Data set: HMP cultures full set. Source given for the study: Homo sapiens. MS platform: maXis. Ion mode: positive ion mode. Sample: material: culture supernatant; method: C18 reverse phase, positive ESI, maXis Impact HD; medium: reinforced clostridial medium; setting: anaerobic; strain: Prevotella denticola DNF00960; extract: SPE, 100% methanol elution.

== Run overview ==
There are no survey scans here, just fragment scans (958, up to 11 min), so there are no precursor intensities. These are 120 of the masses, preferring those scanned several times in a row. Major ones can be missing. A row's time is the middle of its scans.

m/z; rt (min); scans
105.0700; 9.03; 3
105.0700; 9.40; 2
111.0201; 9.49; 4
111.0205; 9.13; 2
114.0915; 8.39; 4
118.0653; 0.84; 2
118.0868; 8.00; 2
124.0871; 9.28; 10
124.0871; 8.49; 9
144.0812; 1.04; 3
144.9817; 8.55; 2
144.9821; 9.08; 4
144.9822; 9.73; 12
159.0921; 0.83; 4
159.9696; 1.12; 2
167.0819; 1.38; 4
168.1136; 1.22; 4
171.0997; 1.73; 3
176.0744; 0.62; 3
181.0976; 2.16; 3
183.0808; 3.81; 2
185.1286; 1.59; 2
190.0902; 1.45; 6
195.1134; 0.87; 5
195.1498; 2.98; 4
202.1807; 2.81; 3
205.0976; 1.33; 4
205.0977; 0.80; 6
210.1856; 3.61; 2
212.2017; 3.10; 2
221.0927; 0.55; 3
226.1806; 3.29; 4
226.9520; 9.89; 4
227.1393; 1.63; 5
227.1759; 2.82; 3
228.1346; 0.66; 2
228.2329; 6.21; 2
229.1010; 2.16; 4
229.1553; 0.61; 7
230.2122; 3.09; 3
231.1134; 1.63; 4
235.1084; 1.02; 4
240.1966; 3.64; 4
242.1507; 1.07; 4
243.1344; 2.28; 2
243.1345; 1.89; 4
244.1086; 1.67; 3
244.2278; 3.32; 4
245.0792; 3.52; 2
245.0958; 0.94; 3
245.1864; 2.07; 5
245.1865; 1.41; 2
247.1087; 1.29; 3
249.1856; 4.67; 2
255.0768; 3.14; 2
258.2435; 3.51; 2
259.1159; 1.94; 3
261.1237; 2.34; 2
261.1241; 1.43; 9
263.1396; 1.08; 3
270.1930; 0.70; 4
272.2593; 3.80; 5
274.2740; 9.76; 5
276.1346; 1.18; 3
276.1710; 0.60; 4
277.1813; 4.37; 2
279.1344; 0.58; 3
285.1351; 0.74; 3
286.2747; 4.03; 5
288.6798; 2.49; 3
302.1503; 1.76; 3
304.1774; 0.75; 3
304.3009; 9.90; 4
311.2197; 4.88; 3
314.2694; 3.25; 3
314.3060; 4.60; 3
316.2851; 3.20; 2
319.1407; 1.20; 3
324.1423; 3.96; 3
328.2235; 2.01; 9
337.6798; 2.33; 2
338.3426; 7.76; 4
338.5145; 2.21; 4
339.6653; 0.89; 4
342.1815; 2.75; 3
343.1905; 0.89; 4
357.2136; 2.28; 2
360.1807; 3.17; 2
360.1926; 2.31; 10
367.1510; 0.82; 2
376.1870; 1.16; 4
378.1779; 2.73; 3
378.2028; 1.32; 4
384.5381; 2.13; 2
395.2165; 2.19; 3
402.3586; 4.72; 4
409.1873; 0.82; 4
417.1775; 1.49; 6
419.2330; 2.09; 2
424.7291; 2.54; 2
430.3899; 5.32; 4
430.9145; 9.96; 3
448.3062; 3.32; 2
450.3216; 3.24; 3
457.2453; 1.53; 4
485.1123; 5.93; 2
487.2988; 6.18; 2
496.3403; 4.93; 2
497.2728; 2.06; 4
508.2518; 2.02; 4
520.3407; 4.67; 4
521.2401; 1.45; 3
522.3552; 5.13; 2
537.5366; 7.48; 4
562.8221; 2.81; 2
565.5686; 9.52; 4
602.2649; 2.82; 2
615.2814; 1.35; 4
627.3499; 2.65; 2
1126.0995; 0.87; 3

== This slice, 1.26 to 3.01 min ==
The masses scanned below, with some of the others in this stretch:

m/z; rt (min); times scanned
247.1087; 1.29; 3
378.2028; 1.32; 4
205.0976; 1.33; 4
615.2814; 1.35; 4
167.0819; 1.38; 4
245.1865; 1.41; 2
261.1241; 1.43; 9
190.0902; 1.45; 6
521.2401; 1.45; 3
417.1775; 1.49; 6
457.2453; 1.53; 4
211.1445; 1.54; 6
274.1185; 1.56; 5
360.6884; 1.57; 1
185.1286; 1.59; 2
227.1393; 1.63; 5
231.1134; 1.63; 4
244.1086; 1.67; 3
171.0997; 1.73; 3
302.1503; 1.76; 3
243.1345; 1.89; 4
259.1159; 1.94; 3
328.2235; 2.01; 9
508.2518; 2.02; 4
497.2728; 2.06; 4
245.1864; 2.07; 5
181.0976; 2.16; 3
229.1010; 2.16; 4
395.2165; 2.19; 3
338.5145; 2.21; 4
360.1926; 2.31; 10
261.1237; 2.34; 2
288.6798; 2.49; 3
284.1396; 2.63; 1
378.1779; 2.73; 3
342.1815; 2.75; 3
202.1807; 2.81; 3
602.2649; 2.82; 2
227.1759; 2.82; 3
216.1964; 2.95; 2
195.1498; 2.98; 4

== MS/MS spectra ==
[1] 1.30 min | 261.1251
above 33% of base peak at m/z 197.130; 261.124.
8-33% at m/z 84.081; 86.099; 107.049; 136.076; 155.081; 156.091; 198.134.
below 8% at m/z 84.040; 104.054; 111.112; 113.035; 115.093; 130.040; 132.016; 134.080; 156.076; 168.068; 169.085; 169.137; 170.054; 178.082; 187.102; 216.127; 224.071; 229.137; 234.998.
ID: Tentative composition C14H17N2O3+.

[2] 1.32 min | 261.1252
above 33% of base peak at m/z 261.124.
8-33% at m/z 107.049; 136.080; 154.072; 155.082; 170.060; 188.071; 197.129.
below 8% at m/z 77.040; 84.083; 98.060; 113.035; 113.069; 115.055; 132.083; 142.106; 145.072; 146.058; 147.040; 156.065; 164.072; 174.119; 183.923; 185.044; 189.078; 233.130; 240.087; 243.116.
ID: Composition C14H17N2O3+; not identified further. This scan alone may not settle the call.

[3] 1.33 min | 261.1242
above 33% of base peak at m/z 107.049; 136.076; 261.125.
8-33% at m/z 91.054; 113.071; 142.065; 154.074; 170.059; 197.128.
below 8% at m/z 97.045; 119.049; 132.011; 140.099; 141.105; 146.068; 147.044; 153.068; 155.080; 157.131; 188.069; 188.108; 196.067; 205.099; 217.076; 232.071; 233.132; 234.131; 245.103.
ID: Likely cyclo(tyrosyl-prolyl), O=C1NC(Cc2ccc(O)cc2)C(=O)N2CCCC12 or a close isomer (C14H16N2O3, [M+H]+). (p = 0.88).
Annotated peaks:
91.054 = C7H7+
107.049 = C7H7O+
113.071 = C5H9N2O+
119.049 = C8H7O+
136.076 = C8H10NO+
142.065 = C10H8N+
147.044 = C9H7O2+
154.074 = C7H10N2O2+•
188.108 = C12H14NO+
245.103 = C14H15NO3+•
261.125 = C14H17N2O3+ (precursor)

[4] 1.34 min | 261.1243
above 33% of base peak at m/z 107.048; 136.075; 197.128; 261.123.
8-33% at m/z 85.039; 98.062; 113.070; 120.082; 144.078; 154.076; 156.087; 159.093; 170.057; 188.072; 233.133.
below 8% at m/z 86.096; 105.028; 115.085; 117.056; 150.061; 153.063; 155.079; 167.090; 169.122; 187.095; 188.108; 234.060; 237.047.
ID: [M+H]+ of C14H16N2O3; a weak lead is cyclo(tyrosyl-prolyl), O=C1NC(Cc2ccc(O)cc2)C(=O)N2CCCC12 or something close to it.

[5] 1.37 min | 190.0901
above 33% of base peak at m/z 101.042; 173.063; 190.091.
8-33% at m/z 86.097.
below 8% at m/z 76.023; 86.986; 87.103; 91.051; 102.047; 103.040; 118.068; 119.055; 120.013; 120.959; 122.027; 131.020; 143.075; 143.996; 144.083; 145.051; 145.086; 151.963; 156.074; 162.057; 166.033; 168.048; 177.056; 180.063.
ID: [M+H]+ of C8H15NO2S; best candidate, uncertain: 2-(2-methylpropyl)-1,3-thiazolidine-4-carboxylic acid, CC(C)CC1NC(C(=O)O)CS1. (p = 0.62). Likely class: Carboxylic acids and derivatives.
Annotated peaks:
76.023 = C2H6NS+
86.097 = C5H12N+
101.042 = C5H9S+
122.027 = C3H8NO2S+
173.063 = C8H13O2S+
190.091 = C8H16NO2S+ (precursor)
Ranked candidates for C8H15NO2S [M+H]+:
2-(2-methylpropyl)-1,3-thiazolidine-4-carboxylic acid, CC(C)CC1NC(C(=O)O)CS1 (0.62)
2-butan-2-yl-1,3-thiazolidine-4-carboxylic acid, CCC(C)C1NC(C(=O)O)CS1 (0.05)
something else (0.33)

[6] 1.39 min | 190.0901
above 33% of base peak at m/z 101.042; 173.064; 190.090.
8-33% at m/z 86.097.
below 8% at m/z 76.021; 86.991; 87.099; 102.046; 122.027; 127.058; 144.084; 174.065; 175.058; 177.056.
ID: [M+H]+ of C8H15NO2S; best candidate, uncertain: 2-(2-methylpropyl)-1,3-thiazolidine-4-carboxylic acid, CC(C)CC1NC(C(=O)O)CS1. (p = 0.66). Likely class: Carboxylic acids and derivatives.
Annotated peaks:
76.021 = C2H6NS+
86.097 = C5H12N+
86.991 = C3H3OS+
101.042 = C5H9S+
122.027 = C3H8NO2S+
144.084 = C7H14NS+
173.064 = C8H13O2S+
190.090 = C8H16NO2S+ (precursor)
Ranked candidates for C8H15NO2S [M+H]+:
2-(2-methylpropyl)-1,3-thiazolidine-4-carboxylic acid, CC(C)CC1NC(C(=O)O)CS1 (0.66)
2-butan-2-yl-1,3-thiazolidine-4-carboxylic acid, CCC(C)C1NC(C(=O)O)CS1 (0.05)
something else (0.29)

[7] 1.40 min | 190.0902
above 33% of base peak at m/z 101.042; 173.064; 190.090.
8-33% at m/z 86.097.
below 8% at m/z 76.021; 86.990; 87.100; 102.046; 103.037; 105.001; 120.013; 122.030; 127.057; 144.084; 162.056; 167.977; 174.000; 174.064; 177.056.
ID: [M+H]+ of C8H15NO2S; best candidate, uncertain: 2-(2-methylpropyl)-1,3-thiazolidine-4-carboxylic acid, CC(C)CC1NC(C(=O)O)CS1. (p = 0.65).
Annotated peaks:
76.021 = C2H6NS+
86.097 = C5H12N+
101.042 = C5H9S+
105.001 = C3H5O2S+
144.084 = C7H14NS+
173.064 = C8H13O2S+
190.090 = C8H16NO2S+ (precursor)
Ranked candidates for C8H15NO2S [M+H]+:
2-(2-methylpropyl)-1,3-thiazolidine-4-carboxylic acid, CC(C)CC1NC(C(=O)O)CS1 (0.65)
2-butan-2-yl-1,3-thiazolidine-4-carboxylic acid, CCC(C)C1NC(C(=O)O)CS1 (0.05)
something else (0.30)

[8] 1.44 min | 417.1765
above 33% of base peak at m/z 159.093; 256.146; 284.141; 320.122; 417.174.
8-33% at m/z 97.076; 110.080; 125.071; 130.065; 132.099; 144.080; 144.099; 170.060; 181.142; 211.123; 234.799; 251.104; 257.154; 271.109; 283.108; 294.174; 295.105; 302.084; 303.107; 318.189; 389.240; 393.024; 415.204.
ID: Low-mass fragments fit 130.065 C9H8N+, 97.076 C5H9N2+.

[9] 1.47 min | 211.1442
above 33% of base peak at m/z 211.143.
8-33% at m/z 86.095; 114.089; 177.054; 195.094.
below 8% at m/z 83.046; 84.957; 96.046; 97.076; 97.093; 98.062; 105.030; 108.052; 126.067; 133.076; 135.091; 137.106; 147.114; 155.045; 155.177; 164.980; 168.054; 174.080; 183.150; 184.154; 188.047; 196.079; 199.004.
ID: Precursor loses CO to 183.150. Low-mass fragments fit 97.076 C5H9N2+.

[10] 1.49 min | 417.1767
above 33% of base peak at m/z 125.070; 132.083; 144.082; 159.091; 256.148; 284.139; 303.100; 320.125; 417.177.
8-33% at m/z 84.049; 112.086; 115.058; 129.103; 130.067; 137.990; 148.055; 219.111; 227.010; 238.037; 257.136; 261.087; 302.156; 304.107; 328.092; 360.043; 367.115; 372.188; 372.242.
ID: C20H25N4O6+; most likely C20H24N4O6 as [M+H]+. No structure assigned. (p = 0.79).
Annotated peaks:
112.086 = C5H10N3+
125.070 = C6H9N2O+
129.103 = C6H13N2O+
144.082 = C10H10N+
238.037 = C10H8NO6+
256.148 = C17H20O2+•
261.087 = C13H13N2O4+
284.139 = C16H18N3O2+
303.100 = C15H15N2O5+
304.107 = C18H14N3O2+
320.125 = C15H18N3O5+
328.092 = C16H14N3O5+
367.115 = C19H17N3O5+•
417.177 = C20H25N4O6+ (precursor)
Ranked candidates for C20H24N4O6 [M+H]+:
O=C(O)CC(NC(=O)C(Cc1c[nH]c2ccccc12)NC(=O)C1CCCN1)C(=O)O (0.19)
CC=C(NC(=O)C(CCC(=O)O)NC(=O)C(N)Cc1c[nH]c2ccccc12)C(=O)O (in silico) (0.03)
something else (0.78)

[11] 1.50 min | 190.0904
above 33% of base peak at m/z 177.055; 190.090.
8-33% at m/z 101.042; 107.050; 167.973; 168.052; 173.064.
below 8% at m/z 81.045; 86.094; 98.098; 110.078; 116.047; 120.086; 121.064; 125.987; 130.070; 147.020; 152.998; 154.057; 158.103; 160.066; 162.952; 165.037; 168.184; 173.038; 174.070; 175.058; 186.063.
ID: Composition C8H16NO2S+; not identified further. This scan alone may not settle the call. Much of the strong signal is not assigned to this ion.

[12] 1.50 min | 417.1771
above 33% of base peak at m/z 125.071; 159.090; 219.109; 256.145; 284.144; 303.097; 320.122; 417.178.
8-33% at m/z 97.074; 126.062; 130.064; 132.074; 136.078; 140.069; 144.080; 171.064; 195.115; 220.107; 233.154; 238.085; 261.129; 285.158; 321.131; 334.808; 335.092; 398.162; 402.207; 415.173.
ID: C20H25N4O6+; most likely C20H24N4O6 as [M+H]+. No structure assigned. (p = 0.80).
Annotated peaks:
125.071 = C6H9N2O+
130.064 = C9H8N+
140.069 = C5H8N4O+•
144.080 = C10H10N+
219.109 = C7H15N4O4+
233.154 = C15H21O2+
256.145 = C15H18N3O+
303.097 = C15H15N2O5+
320.122 = C15H18N3O5+
321.131 = C15H19N3O5+•
335.092 = C18H13N3O4+•
398.162 = C20H22N4O5+•
Ranked candidates for C20H24N4O6 [M+H]+:
O=C(O)CC(NC(=O)C(Cc1c[nH]c2ccccc12)NC(=O)C1CCCN1)C(=O)O (0.14)
NC(Cc1c[nH]c2ccccc12)C(=O)N1CCCC1C(=O)NC(CC(=O)O)C(=O)O (0.04)
something else (0.82)

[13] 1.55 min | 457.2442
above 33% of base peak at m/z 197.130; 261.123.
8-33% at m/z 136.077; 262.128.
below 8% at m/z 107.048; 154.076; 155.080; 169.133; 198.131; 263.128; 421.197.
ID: [M+H]+ of C24H32N4O5; a weak lead is Mabetailiamide, CC(C)C1NC(=O)C2CCCN2C(=O)C(Cc2ccc(O)cc2)NC(=O)C2CCCN2C1=O or something close to it. (p = 0.59).
Annotated peaks:
136.077 = C8H10NO+
197.130 = C10H17N2O2+
261.123 = C14H17N2O3+

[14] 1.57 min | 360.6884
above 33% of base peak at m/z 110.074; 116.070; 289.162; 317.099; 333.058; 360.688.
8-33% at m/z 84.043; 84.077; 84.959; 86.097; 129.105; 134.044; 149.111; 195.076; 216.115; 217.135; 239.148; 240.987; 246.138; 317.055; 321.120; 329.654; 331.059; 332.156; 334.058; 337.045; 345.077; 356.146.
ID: Low-mass fragments fit 116.070 C5H10NO2+, 86.097 C5H12N+.

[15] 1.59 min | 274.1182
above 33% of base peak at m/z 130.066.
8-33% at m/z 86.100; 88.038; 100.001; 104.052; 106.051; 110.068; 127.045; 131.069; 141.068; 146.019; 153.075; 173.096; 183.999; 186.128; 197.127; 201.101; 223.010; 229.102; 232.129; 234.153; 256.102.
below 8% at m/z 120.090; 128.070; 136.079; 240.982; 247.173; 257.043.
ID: Tentative composition C14H16N3O3+.

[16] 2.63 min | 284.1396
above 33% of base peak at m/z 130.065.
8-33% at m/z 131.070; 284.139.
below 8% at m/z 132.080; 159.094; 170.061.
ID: Putatively cyclo(L-Trp-L-Pro) (C16H17N3O2, [M+H]+): O=C1NC(Cc2c[nH]c3ccccc23)C(=O)N2CCCC12 Isomers are not excluded.
Annotated peaks:
130.065 = C9H8N+ indolylmethyl (quinolinium)
170.061 = C11H8NO+
284.139 = C16H18N3O2+ (precursor)

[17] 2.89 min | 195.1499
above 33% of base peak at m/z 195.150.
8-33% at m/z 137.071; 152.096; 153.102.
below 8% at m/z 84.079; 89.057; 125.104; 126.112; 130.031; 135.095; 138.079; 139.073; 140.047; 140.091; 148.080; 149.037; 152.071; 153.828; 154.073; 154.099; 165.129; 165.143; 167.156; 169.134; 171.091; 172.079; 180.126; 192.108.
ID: Composition C11H19N2O+; not identified further. (p = 1.00).
Annotated peaks:
137.071 = C7H9N2O+
138.079 = C7H10N2O+•
152.096 = C8H12N2O+•
153.102 = C8H13N2O+
167.156 = C10H19N2+
169.134 = C9H17N2O+
195.150 = C11H19N2O+ (precursor)

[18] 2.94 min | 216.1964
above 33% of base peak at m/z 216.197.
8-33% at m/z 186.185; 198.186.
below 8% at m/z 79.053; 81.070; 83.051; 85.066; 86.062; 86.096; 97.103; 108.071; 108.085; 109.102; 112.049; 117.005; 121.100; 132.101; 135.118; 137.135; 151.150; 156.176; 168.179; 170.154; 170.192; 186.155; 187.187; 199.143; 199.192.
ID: C12H26NO2+; most likely C12H25NO2 as [M+H]+. No structure assigned. (p = 0.93).
Annotated peaks:
81.070 = C6H9+
85.066 = C5H9O+
86.096 = C5H12N+
109.102 = C8H13+
135.118 = C10H15+
156.176 = C10H22N+
170.154 = C10H20NO+
170.192 = C11H24N+
186.185 = C11H24NO+
198.186 = C12H24NO+
216.197 = C12H26NO2+ (precursor)

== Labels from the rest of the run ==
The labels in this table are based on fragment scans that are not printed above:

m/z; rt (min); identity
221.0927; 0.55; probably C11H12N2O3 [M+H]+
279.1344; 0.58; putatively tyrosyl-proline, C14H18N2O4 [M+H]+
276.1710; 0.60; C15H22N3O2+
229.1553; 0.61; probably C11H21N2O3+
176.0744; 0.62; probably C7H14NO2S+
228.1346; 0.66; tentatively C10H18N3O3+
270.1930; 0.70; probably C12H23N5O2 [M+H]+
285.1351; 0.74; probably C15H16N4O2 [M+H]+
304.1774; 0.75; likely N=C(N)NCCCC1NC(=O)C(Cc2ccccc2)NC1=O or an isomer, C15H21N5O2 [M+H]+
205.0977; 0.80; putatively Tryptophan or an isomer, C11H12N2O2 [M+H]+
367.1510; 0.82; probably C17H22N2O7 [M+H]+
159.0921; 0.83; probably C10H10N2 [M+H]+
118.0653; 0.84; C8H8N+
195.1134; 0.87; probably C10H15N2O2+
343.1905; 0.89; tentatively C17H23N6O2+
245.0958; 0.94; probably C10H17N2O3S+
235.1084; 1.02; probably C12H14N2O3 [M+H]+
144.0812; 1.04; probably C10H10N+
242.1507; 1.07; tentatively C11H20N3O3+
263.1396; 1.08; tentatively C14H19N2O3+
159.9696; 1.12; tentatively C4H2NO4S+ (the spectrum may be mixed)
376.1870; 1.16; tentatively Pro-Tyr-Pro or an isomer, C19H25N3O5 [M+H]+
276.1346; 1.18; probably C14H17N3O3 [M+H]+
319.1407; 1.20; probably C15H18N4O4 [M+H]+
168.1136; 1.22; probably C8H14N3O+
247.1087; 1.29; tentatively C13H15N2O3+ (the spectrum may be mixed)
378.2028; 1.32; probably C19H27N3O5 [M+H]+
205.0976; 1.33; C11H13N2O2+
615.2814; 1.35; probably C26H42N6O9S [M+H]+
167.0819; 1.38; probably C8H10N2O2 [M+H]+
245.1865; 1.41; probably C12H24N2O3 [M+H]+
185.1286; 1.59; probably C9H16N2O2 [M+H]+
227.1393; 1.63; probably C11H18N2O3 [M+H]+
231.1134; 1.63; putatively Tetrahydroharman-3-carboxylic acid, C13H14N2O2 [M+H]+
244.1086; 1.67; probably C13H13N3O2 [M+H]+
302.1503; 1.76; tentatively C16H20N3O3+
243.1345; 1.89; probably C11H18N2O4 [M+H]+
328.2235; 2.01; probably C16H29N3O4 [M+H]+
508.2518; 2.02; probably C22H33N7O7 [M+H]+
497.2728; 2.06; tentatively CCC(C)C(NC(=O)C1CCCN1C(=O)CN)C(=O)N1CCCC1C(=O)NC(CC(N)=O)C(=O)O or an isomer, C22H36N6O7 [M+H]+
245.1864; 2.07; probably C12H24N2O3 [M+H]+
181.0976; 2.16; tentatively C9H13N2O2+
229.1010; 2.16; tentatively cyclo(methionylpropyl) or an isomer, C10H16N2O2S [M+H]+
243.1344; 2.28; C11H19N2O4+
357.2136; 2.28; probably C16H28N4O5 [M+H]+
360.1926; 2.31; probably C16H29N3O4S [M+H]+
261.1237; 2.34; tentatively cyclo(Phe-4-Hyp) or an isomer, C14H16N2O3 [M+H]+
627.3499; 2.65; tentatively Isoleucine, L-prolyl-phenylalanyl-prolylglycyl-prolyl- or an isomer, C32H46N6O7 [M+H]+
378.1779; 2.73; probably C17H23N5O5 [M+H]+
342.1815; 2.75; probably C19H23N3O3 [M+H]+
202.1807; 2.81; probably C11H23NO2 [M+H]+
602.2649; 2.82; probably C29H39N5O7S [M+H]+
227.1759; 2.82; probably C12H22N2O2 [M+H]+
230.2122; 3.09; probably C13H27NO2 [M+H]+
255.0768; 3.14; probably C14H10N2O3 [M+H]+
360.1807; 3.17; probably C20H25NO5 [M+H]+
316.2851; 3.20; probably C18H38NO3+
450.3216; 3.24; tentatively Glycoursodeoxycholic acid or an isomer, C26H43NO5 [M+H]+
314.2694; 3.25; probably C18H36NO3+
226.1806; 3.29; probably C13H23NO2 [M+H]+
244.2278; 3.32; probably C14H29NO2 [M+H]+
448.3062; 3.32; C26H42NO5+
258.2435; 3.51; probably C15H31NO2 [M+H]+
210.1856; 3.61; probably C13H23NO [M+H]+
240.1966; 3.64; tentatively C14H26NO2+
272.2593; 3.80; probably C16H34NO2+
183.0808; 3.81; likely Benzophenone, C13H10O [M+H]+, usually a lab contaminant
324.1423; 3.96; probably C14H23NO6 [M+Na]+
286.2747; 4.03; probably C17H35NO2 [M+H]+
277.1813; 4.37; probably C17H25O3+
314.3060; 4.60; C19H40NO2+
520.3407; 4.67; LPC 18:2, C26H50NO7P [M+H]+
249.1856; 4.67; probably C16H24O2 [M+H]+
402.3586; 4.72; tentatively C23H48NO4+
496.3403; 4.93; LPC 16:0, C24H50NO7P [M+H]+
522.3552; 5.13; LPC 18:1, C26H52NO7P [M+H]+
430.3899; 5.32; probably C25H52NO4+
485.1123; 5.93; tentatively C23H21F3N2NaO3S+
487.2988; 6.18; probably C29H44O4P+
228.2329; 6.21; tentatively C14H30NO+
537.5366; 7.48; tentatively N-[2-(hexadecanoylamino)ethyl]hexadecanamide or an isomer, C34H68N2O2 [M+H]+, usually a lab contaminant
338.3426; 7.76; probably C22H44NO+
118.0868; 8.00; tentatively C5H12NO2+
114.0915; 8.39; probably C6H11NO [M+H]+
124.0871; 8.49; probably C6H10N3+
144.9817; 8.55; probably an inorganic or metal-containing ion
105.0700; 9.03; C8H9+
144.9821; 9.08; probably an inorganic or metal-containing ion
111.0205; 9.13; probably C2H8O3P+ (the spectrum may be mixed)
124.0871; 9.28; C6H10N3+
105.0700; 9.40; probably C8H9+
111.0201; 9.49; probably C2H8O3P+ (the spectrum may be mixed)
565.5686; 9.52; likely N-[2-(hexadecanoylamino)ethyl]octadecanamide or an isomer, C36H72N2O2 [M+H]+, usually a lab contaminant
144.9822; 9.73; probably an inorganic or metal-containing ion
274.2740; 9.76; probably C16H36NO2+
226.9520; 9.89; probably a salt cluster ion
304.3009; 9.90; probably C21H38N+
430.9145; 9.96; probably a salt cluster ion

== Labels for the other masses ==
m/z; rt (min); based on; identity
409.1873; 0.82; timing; probably [2M+H]+ of the molecule that gives 205.0977 (putatively Tryptophan or an isomer)
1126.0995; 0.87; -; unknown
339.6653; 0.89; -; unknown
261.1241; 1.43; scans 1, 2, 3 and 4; likely cyclo(tyrosyl-prolyl) or an isomer, C14H16N2O3 [M+H]+
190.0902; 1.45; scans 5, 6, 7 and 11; tentatively 2-(2-methylpropyl)-1,3-thiazolidine-4-carboxylic acid, C8H15NO2S [M+H]+
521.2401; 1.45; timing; probably [2M+H]+ of the molecule that gives 261.1241 (likely cyclo(tyrosyl-prolyl) or an isomer)
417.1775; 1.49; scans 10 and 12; probably C20H24N4O6 [M+H]+
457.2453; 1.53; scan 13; tentatively Mabetailiamide or an isomer, C24H32N4O5 [M+H]+
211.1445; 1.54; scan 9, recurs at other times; unknown (perhaps background, or a peak's tail)
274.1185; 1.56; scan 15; tentatively C14H16N3O3+
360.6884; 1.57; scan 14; unknown
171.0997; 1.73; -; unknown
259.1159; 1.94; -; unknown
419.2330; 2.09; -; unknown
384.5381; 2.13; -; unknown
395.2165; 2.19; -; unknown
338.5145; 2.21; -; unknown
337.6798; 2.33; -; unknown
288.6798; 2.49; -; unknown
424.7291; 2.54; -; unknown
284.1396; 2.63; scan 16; putatively cyclo(L-Trp-L-Pro), C16H17N3O2 [M+H]+
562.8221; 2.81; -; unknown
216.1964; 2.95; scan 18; probably C12H25NO2 [M+H]+
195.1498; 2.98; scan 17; C11H19N2O+
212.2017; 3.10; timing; probably [M+H-H2O]+ of the molecule that gives 230.2122 (C13H27NO2)
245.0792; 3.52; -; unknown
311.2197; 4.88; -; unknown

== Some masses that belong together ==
- At 0.80 min, 2 masses probably come from one molecule, putatively Tryptophan or an isomer (C11H12N2O2): 205.0977 [M+H]+ and 409.1873 [2M+H]+.
- At 1.43 min, 2 masses probably come from one molecule, likely cyclo(tyrosyl-prolyl) or an isomer (C14H16N2O3): 261.1241 [M+H]+ and 521.2401 [2M+H]+.
- At 3.09 min, 2 masses probably come from one molecule, C13H27NO2: 230.2122 [M+H]+ and 212.2017 [M+H-H2O]+.